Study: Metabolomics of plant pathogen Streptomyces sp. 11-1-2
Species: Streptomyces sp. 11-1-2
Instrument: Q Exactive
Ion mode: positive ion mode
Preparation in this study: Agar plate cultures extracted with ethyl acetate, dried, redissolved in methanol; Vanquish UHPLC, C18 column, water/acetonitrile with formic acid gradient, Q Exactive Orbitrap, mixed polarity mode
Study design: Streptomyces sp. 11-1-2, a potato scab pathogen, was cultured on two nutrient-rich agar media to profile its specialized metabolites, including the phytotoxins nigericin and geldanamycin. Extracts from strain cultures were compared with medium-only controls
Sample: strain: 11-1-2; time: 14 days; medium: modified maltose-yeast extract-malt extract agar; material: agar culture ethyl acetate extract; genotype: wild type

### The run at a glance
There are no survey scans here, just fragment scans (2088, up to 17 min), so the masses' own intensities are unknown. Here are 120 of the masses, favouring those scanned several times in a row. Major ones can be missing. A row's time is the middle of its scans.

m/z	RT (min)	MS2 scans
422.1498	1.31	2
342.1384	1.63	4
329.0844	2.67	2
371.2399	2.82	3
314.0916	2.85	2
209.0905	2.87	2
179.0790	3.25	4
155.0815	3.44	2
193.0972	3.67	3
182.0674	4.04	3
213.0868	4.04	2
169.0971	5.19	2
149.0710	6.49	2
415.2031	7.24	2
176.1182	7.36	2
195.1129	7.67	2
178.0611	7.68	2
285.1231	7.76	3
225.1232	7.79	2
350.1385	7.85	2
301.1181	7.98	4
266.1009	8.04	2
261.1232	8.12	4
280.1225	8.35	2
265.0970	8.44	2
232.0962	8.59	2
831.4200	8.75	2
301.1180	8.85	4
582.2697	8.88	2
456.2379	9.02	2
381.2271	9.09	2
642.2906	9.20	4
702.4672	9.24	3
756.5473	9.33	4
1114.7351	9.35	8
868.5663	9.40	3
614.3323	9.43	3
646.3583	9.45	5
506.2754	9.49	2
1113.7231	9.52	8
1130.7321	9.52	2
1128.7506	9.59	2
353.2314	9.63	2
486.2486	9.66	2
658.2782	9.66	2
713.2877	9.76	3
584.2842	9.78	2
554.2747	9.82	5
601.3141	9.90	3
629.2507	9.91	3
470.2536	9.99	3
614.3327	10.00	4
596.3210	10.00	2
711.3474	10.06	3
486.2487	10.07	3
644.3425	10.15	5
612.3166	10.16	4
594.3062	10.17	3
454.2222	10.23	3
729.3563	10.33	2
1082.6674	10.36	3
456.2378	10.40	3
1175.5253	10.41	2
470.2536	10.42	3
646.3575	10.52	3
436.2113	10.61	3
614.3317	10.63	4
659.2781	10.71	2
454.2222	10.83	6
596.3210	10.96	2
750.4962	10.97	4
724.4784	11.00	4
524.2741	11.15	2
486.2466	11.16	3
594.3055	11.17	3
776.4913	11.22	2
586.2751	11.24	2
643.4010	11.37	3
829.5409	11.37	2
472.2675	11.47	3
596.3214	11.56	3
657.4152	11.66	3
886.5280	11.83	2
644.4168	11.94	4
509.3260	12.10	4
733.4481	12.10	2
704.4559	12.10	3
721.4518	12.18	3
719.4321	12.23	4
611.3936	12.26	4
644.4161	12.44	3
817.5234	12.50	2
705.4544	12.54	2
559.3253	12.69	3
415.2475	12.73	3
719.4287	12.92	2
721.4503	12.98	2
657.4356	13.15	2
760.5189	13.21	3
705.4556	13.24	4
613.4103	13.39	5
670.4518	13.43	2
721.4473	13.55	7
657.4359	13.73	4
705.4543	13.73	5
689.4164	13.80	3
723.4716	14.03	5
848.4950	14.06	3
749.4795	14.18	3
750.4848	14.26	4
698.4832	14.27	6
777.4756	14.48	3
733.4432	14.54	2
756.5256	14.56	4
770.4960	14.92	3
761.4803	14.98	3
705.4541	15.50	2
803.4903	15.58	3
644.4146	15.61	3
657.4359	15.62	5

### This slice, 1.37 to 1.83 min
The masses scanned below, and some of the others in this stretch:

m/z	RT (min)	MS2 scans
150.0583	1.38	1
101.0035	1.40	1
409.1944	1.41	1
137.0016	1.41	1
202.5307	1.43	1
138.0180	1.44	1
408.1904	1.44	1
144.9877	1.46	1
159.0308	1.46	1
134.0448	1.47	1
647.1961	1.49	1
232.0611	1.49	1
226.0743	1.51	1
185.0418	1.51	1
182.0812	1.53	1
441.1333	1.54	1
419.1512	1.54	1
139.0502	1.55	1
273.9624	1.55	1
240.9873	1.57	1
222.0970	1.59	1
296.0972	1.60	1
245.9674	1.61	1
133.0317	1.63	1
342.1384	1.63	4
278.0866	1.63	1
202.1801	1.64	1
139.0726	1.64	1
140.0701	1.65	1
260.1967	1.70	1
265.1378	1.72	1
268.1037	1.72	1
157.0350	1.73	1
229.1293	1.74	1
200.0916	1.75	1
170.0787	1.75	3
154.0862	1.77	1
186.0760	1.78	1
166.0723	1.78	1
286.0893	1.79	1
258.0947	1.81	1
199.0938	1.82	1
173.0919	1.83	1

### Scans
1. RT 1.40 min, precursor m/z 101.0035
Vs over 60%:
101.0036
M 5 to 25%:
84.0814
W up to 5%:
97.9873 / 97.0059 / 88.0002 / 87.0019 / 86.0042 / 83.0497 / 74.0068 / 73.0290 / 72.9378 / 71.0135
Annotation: No annotation.

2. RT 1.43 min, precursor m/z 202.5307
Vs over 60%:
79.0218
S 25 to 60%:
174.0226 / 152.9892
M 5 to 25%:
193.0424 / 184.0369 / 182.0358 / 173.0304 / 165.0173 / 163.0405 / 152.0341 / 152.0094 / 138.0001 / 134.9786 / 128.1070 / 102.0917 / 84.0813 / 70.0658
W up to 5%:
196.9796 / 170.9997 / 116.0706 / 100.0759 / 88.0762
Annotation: Unassigned.

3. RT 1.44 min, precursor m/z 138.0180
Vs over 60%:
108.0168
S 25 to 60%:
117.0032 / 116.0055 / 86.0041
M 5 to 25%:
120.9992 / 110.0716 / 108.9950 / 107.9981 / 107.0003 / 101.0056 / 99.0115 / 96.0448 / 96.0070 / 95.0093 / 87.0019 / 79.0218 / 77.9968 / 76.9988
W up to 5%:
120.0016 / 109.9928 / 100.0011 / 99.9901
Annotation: No annotation.

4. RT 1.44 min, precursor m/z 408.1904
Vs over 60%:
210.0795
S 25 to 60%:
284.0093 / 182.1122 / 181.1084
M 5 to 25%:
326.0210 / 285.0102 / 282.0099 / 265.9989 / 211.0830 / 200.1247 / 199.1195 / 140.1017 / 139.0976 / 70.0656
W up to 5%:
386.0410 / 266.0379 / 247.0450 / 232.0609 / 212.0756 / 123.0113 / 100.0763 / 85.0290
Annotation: By mass alone: 139.0976 C6H11N4+, 70.0656 C4H8N+.

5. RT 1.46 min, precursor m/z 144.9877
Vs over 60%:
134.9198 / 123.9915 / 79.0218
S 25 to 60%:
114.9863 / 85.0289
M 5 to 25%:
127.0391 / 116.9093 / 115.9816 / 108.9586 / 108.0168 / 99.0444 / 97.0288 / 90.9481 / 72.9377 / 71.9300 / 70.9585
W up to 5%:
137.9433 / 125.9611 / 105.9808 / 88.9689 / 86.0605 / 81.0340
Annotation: Unknown.

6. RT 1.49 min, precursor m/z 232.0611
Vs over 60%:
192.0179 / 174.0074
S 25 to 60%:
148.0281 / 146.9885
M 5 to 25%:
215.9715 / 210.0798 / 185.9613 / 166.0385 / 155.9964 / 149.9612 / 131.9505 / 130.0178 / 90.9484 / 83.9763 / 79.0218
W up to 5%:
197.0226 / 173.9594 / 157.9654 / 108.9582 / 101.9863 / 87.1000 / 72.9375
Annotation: Tentative composition C7H15NNaO4S+. This spectrum alone may not be enough to confirm it. Some main peaks are unassigned, so the spectrum may be mixed.

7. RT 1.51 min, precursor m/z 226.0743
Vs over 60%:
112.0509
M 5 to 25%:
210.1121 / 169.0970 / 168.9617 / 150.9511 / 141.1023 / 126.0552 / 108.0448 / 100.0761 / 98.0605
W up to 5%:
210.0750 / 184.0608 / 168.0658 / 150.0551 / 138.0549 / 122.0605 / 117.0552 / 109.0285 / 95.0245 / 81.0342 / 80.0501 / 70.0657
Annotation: By mass alone: 112.0509 C4H6N3O+, 108.0448 C6H6NO+, 100.0761 C5H10NO+, 98.0605 C5H8NO+.

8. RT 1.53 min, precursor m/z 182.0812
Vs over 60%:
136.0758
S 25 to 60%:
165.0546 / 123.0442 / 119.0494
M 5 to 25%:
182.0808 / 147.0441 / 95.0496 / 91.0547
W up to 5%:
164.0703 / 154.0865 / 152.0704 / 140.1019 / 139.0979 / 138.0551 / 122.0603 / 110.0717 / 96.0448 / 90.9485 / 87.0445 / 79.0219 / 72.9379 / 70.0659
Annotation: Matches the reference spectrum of Tyrosine. Formula C9H11NO3, ion [M+H]+, structure NC(Cc1ccc(O)cc1)C(=O)O.
Annotated peaks: 182.0808 = precursor; 165.0546 = C9H9O3+ (loss of NH3); 147.0441 = C9H7O2+ (loss of H2O + NH3); 136.0758 = C8H10NO+ (loss of CH2O2); 123.0442 = C7H7O2+ (loss of C2H5NO); 119.0494 = C8H7O+ (loss of CH5NO2); 95.0496 = C6H7O+ (loss of C3H5NO2); 91.0547 = C7H7+ (loss of C2H5NO3)

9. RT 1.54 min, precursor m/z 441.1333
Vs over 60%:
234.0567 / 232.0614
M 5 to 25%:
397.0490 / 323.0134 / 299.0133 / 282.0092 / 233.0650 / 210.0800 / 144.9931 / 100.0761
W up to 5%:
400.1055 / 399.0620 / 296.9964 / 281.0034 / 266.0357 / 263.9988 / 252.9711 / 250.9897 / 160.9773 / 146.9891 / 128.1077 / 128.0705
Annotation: Tentative composition C14H30N2NaO8S2+. Confidence 0.86. Likely class: Oxazinanes.
Annotated peaks: 282.0092 = C6H13NNaO6S2+; 210.0800 = C7H16NO4S+; 144.9931 = C3H6NaO3S+; 100.0761 = C5H10NO+

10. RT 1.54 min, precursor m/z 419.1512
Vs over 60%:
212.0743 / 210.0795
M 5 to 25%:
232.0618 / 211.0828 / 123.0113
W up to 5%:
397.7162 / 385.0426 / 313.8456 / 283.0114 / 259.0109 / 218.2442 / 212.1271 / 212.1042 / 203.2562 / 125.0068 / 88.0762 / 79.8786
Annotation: Composition C14H31N2O8S2+; not identified further. Confidence 0.97.
Annotated peaks: 212.0743 = C10H14NO2S+; 210.0795 = C7H16NO4S+; 123.0113 = C3H7O3S+; 88.0762 = C4H10NO+

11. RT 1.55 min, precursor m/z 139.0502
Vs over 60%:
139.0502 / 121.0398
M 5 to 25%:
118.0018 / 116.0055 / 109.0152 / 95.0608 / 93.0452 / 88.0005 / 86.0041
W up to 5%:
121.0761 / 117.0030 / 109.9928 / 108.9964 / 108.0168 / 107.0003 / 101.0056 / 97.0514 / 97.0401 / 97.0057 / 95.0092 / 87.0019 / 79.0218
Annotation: [M+H]+ of C6H6N2O2; best candidate, uncertain: Urocanic acid, O=C(O)C=Cc1cnc[nH]1. Confidence 0.67.
Chance of each structure for C6H6N2O2 [M+H]+: 67% Urocanic acid, O=C(O)C=Cc1cnc[nH]1; 13% 2-(1H-pyrimidin-6-ylidene)acetic acid, O=C(O)C=C1C=CN=CN1; 3% OC(O)=CC=C1N=CC=N1 (in silico); 17% none of these
Annotated peaks: 139.0502 = precursor; 121.0398 = C6H5N2O+ (loss of H2O); 109.0152 = C5H3NO2+•; 95.0608 = C5H7N2+ (loss of CO2); 93.0452 = C5H5N2+ (loss of CH2O2)

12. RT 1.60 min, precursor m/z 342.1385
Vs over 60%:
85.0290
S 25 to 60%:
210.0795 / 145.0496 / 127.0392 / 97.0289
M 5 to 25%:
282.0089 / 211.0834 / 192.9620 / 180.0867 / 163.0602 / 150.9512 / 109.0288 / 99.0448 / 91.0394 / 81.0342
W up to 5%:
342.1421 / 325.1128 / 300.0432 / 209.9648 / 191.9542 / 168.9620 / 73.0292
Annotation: C12H24NO10+; most likely C12H20O10 as [M+NH4]+. No structure assigned. Confidence 0.98.
Chance of each structure for C12H20O10 [M+NH4]+: 5% OCC1OC(OC2(CO)OC3COC2C3O)C(O)C(O)C1O; 5% OCC1OC(OC2C3COC(O3)C(O)C2O)C(O)C(O)C1O; 4% OCC1OC2OC3C(OC(CO)C(O)C3O)OC2C(O)C1O; 86% none of these
Annotated peaks: 342.1421 = precursor; 180.0867 = C6H14NO5+; 163.0602 = C6H11O5+; 145.0496 = C6H9O4+; 127.0392 = C6H7O3+; 109.0288 = C6H5O2+; 99.0448 = C5H7O2+; 97.0289 = C5H5O2+; 91.0394 = C3H7O3+; 85.0290 = C4H5O2+; 81.0342 = C5H5O+

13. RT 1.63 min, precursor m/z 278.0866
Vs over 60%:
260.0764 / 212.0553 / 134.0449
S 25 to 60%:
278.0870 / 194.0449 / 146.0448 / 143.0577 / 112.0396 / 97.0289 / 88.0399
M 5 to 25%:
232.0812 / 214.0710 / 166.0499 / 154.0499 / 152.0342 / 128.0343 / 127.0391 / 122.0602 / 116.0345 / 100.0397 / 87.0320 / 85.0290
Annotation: Composition C10H16NO8+; not identified further. Confidence 0.98. Likely class: Carboxylic acids and derivatives.
Annotated peaks: 278.0870 = precursor; 260.0764 = C10H14NO7+ (loss of H2O); 232.0812 = C9H14NO6+ (loss of CH2O2); 214.0710 = C9H12NO5+ (loss of CH2O2 + H2O); 212.0553 = C9H10NO5+; 194.0449 = C9H8NO4+; 166.0499 = C8H8NO3+; 154.0499 = C7H8NO3+; 152.0342 = C7H6NO3+; 146.0448 = C5H8NO4+; 134.0449 = C4H8NO4+; 128.0343 = C5H6NO3+; 127.0391 = C6H7O3+; 122.0602 = C7H8NO+; 116.0345 = C4H6NO3+; 112.0396 = C5H6NO2+; 100.0397 = C4H6NO2+; 97.0289 = C5H5O2+; 88.0399 = C3H6NO2+; 85.0290 = C4H5O2+

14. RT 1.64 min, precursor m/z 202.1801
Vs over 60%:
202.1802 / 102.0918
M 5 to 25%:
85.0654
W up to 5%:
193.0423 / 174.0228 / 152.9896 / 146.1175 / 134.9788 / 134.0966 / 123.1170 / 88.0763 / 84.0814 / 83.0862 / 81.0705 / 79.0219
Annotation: [M+H]+ of 4-Hydroxy-1-(2-hydroxyethyl)-2,2,6,6-tetramethylpiperidine (C11H23NO2); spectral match. CC1(C)CC(O)CC(C)(C)N1CCO.
Annotated peaks: 202.1802 = precursor; 146.1175 = C7H16NO2+ (loss of C4H8); 123.1170 = C9H15+; 102.0918 = C5H12NO+; 88.0763 = C4H10NO+; 85.0654 = C5H9O+; 84.0814 = C5H10N+ tetrahydropyridinium (piperidine type); 83.0862 = C6H11+; 81.0705 = C6H9+

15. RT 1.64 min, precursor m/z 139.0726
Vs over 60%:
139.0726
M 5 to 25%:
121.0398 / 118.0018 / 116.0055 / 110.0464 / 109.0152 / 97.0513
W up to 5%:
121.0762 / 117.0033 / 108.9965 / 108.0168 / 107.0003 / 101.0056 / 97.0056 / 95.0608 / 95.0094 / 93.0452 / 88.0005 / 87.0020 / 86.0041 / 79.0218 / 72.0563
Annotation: Tentative composition C4H7N6+. Possibly formed in the source.

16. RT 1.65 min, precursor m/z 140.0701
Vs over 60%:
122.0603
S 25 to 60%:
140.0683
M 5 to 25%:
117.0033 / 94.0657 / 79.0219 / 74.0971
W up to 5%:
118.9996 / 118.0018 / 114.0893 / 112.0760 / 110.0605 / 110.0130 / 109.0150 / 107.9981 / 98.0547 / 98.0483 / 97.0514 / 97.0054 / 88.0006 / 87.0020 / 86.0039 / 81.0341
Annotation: Mass differences fit H2O to 122.0603, CH2O2 to 94.0657. By mass alone: 122.0603 C7H8NO+, 94.0657 C6H8N+, 74.0971 C4H12N+.

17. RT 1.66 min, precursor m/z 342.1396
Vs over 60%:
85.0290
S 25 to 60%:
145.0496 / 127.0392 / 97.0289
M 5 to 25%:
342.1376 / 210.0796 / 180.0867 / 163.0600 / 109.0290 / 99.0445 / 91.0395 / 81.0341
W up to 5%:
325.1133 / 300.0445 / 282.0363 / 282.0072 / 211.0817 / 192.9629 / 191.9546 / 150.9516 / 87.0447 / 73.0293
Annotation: C12H24NO10+; most likely C12H20O10 as [M+NH4]+. No structure assigned. Confidence 0.98.
Chance of each structure for C12H20O10 [M+NH4]+: 5% OCC1OC(OC2(CO)OC3COC2C3O)C(O)C(O)C1O; 5% OCC1OC(OC2C3COC(O3)C(O)C2O)C(O)C(O)C1O; 4% OCC1OC2OC3C(OC(CO)C(O)C3O)OC2C(O)C1O; 86% none of these
Annotated peaks: 342.1376 = precursor; 180.0867 = C6H14NO5+; 163.0600 = C6H11O5+; 145.0496 = C6H9O4+; 127.0392 = C6H7O3+; 109.0290 = C6H5O2+; 99.0445 = C5H7O2+; 97.0289 = C5H5O2+; 91.0395 = C3H7O3+; 85.0290 = C4H5O2+; 81.0341 = C5H5O+

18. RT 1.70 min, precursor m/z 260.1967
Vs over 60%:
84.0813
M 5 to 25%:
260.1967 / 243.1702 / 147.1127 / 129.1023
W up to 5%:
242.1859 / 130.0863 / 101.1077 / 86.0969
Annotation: C12H25N3O3, seen as [M+H]+. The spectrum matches H-Lys-Leu-OH, C(CCCN)C(N)C(=O)NC(CC(C)C)C(=O)O (MSI level 2). A positional isomer or stereoisomer could give the same spectrum.
Annotated peaks: 260.1967 = precursor; 243.1702 = C12H23N2O3+ (loss of NH3); 242.1859 = C12H24N3O2+ (loss of H2O); 147.1127 = C6H15N2O2+; 130.0863 = C6H12NO2+; 129.1023 = C6H13N2O+; 101.1077 = C5H13N2+; 86.0969 = C5H12N+; 84.0813 = C5H10N+

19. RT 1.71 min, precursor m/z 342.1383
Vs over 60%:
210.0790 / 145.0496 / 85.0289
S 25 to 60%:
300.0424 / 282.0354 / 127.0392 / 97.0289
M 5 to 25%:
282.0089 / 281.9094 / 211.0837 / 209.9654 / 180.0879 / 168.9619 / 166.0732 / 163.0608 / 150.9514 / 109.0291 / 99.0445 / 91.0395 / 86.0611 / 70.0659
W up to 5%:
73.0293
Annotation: C12H24NO10+; most likely C12H20O10 as [M+NH4]+. No structure assigned. This scan alone may not settle the call. Confidence 0.79.
Chance of each structure for C12H20O10 [M+NH4]+: 4% OCC1OC(OC2(CO)OC3COC2C3O)C(O)C(O)C1O; 3% OCC1OC(OC2C3COC(O3)C(O)C2O)C(O)C(O)C1O; 3% OCC1OC2OC3C(OC(CO)C(O)C3O)OC2C(O)C1O; 90% none of these
Annotated peaks: 180.0879 = C6H14NO5+; 163.0608 = C6H11O5+; 145.0496 = C6H9O4+; 127.0392 = C6H7O3+; 109.0291 = C6H5O2+; 99.0445 = C5H7O2+; 97.0289 = C5H5O2+; 91.0395 = C3H7O3+; 85.0289 = C4H5O2+; 73.0293 = C3H5O2+

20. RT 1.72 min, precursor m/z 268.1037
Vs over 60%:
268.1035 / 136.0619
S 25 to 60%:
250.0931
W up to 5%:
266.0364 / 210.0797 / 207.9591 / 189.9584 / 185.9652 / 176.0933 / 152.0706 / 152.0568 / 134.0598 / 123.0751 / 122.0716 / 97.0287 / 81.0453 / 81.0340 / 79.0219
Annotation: C10H14N5O4+; most likely C10H13N5O4 as [M+H]+. No structure assigned. Confidence 0.88.
Chance of each structure for C10H13N5O4 [M+H]+: 20% 5-[(6-aminopurin-9-yl)methyl]oxolane-2,3,4-triol, Nc1ncnc2c1ncn2CC1OC(O)C(O)C1O; 18% Adenosine, Nc1ncnc2c1ncn2C1OC(CO)C(O)C1O; 7% Nc1ncnc2c1ncn2C(CO)OC(C=O)CO; 6% 5-(6-aminopurin-9-yl)-2,3,4-trihydroxypentanal, Nc1ncnc2c1ncn2CC(O)C(O)C(O)C=O; 49% none of these
Annotated peaks: 268.1035 = precursor; 250.0931 = C10H12N5O3+ (loss of H2O); 152.0568 = C5H6N5O+; 136.0619 = C5H6N5+

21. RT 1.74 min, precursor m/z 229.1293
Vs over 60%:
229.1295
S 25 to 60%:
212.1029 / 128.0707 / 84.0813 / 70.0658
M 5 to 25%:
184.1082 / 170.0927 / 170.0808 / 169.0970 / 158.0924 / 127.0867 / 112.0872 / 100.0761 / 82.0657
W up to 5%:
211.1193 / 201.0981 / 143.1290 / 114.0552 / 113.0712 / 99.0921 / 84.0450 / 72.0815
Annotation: C9H17N4O3+; most likely C9H16N4O3 as [M+H]+. No structure assigned. Confidence 0.77.
Annotated peaks: 229.1295 = precursor; 212.1029 = C9H14N3O3+ (loss of NH3); 211.1193 = C9H15N4O2+ (loss of H2O); 201.0981 = C7H13N4O3+ (loss of C2H4); 184.1082 = C8H14N3O2+ (loss of CH3NO); 170.0927 = C7H12N3O2+ (loss of C2H5NO); 170.0808 = C8H12NO3+ (loss of CH5N3); 169.0970 = C8H13N2O2+ (loss of CH4N2O); 158.0924 = C6H12N3O2+ (loss of C3H5NO); 143.1290 = C6H15N4+ (loss of C3H2O3); 128.0707 = C6H10NO2+; 127.0867 = C6H11N2O+; 114.0552 = C5H8NO2+; 113.0712 = C5H9N2O+; 112.0872 = C5H10N3+; 100.0761 = C5H10NO+; 84.0813 = C5H10N+; 84.0450 = C4H6NO+; 82.0657 = C5H8N+; 72.0815 = C4H10N+; 70.0658 = C4H8N+

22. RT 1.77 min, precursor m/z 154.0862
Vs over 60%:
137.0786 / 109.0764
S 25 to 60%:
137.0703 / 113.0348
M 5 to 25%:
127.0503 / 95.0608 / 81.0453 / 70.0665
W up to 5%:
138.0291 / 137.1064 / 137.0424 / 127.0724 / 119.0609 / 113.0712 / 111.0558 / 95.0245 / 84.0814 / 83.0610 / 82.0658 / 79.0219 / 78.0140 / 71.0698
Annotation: Tentative composition C8H12NO2+. Some main peaks are unassigned, so the spectrum may be mixed.

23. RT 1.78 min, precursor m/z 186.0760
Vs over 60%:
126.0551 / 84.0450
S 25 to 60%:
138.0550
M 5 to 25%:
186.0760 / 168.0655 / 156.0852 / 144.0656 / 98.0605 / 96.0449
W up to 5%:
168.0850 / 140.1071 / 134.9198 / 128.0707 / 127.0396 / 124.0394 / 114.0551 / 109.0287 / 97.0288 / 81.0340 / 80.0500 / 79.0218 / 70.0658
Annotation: Composition C8H12NO4+; not identified further. Confidence 1.00.
Annotated peaks: 186.0760 = precursor; 168.0655 = C8H10NO3+ (loss of H2O); 144.0656 = C6H10NO3+ (loss of C2H2O); 138.0550 = C7H8NO2+ (loss of CH4O2); 126.0551 = C6H8NO2+ (loss of C2H4O2); 98.0605 = C5H8NO+ (loss of C3H4O3); 96.0449 = C5H6NO+ (loss of C3H6O3); 84.0450 = C4H6NO+

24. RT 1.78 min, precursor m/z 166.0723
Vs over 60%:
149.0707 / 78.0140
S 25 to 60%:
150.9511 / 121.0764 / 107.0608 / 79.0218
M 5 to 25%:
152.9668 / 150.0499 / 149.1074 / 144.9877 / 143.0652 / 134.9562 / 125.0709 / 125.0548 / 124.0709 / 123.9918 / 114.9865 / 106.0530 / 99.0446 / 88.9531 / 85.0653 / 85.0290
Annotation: Tentative composition C6H8N5O+. This spectrum alone may not be enough to confirm it. Some main peaks are unassigned, so the spectrum may be mixed.

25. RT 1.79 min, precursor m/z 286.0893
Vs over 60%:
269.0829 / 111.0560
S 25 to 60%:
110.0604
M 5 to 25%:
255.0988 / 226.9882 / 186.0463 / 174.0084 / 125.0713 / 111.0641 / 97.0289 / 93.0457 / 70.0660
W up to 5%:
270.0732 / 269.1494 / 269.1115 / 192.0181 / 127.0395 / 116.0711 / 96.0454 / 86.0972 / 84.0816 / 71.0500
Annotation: Tentative composition C10H17NNaO7+. Another ion of the same compound would help confirm this. Some main peaks are unassigned, so the spectrum may be mixed.

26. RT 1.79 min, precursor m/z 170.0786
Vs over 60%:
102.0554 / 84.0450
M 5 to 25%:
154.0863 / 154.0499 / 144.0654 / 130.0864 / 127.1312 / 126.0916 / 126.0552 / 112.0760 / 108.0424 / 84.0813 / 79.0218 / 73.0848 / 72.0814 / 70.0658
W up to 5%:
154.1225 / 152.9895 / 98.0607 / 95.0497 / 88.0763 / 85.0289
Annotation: C6H13NNaO3+; most likely C6H13NO3 as [M+Na]+. No structure assigned. Another ion of the same compound would help confirm this. Confidence 0.76.
Annotated peaks: 130.0864 = C6H12NO2+ (loss of HNaO); 112.0760 = C6H10NO+; 108.0424 = C4H7NNaO+ (loss of C2H6O2); 102.0554 = C4H8NO2+ (loss of C2H5NaO); 88.0763 = C4H10NO+ (loss of C2H3NaO2); 85.0289 = C4H5O2+; 84.0813 = C5H10N+ (loss of CH3NaO3); 84.0450 = C4H6NO+; 72.0814 = C4H10N+ (loss of C2H3NaO3); 70.0658 = C4H8N+

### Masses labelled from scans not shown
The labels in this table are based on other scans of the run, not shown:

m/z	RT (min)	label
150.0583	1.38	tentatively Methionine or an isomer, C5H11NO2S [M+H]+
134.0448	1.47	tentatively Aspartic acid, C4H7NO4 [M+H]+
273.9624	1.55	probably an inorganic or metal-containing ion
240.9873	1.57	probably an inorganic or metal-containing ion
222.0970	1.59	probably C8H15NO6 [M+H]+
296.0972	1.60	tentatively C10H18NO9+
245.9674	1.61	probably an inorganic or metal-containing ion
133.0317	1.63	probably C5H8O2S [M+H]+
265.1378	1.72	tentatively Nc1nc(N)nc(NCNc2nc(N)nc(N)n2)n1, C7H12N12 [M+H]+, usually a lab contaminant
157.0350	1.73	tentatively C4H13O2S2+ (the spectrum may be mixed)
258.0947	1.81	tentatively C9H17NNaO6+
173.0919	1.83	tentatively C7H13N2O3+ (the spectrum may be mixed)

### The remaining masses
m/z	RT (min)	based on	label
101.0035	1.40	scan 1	no label
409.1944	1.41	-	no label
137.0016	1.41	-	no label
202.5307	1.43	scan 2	no label
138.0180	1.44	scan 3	no label
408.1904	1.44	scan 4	no label
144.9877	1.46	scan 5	no label
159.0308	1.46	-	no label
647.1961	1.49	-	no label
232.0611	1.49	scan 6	tentatively C7H15NNaO4S+ (the spectrum may be mixed)
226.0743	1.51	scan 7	no label
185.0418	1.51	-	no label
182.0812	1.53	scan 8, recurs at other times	putatively Tyrosine, C9H11NO3 [M+H]+ (perhaps background, or a peak's tail)
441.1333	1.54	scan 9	tentatively C14H30N2NaO8S2+
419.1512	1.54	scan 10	C14H31N2O8S2+
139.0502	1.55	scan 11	tentatively Urocanic acid, C6H6N2O2 [M+H]+
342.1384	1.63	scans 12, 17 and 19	probably C12H20O10 [M+NH4]+
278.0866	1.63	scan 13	C10H16NO8+
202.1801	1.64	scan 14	putatively 4-Hydroxy-1-(2-hydroxyethyl)-2,2,6,6-tetramethylpiperidine, C11H23NO2 [M+H]+, usually a lab contaminant
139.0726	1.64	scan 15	tentatively C4H7N6+
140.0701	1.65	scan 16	no label
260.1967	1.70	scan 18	putatively H-Lys-Leu-OH or an isomer, C12H25N3O3 [M+H]+
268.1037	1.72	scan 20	probably C10H13N5O4 [M+H]+
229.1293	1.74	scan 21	probably C9H16N4O3 [M+H]+
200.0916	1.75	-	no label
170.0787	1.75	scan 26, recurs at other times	probably C6H13NO3 [M+Na]+ (perhaps background, or a peak's tail)
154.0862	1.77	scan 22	tentatively C8H12NO2+ (the spectrum may be mixed)
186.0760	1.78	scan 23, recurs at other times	C8H12NO4+ (perhaps background, or a peak's tail)
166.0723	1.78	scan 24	tentatively C6H8N5O+ (the spectrum may be mixed)
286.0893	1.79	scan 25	tentatively C10H17NNaO7+ (the spectrum may be mixed)
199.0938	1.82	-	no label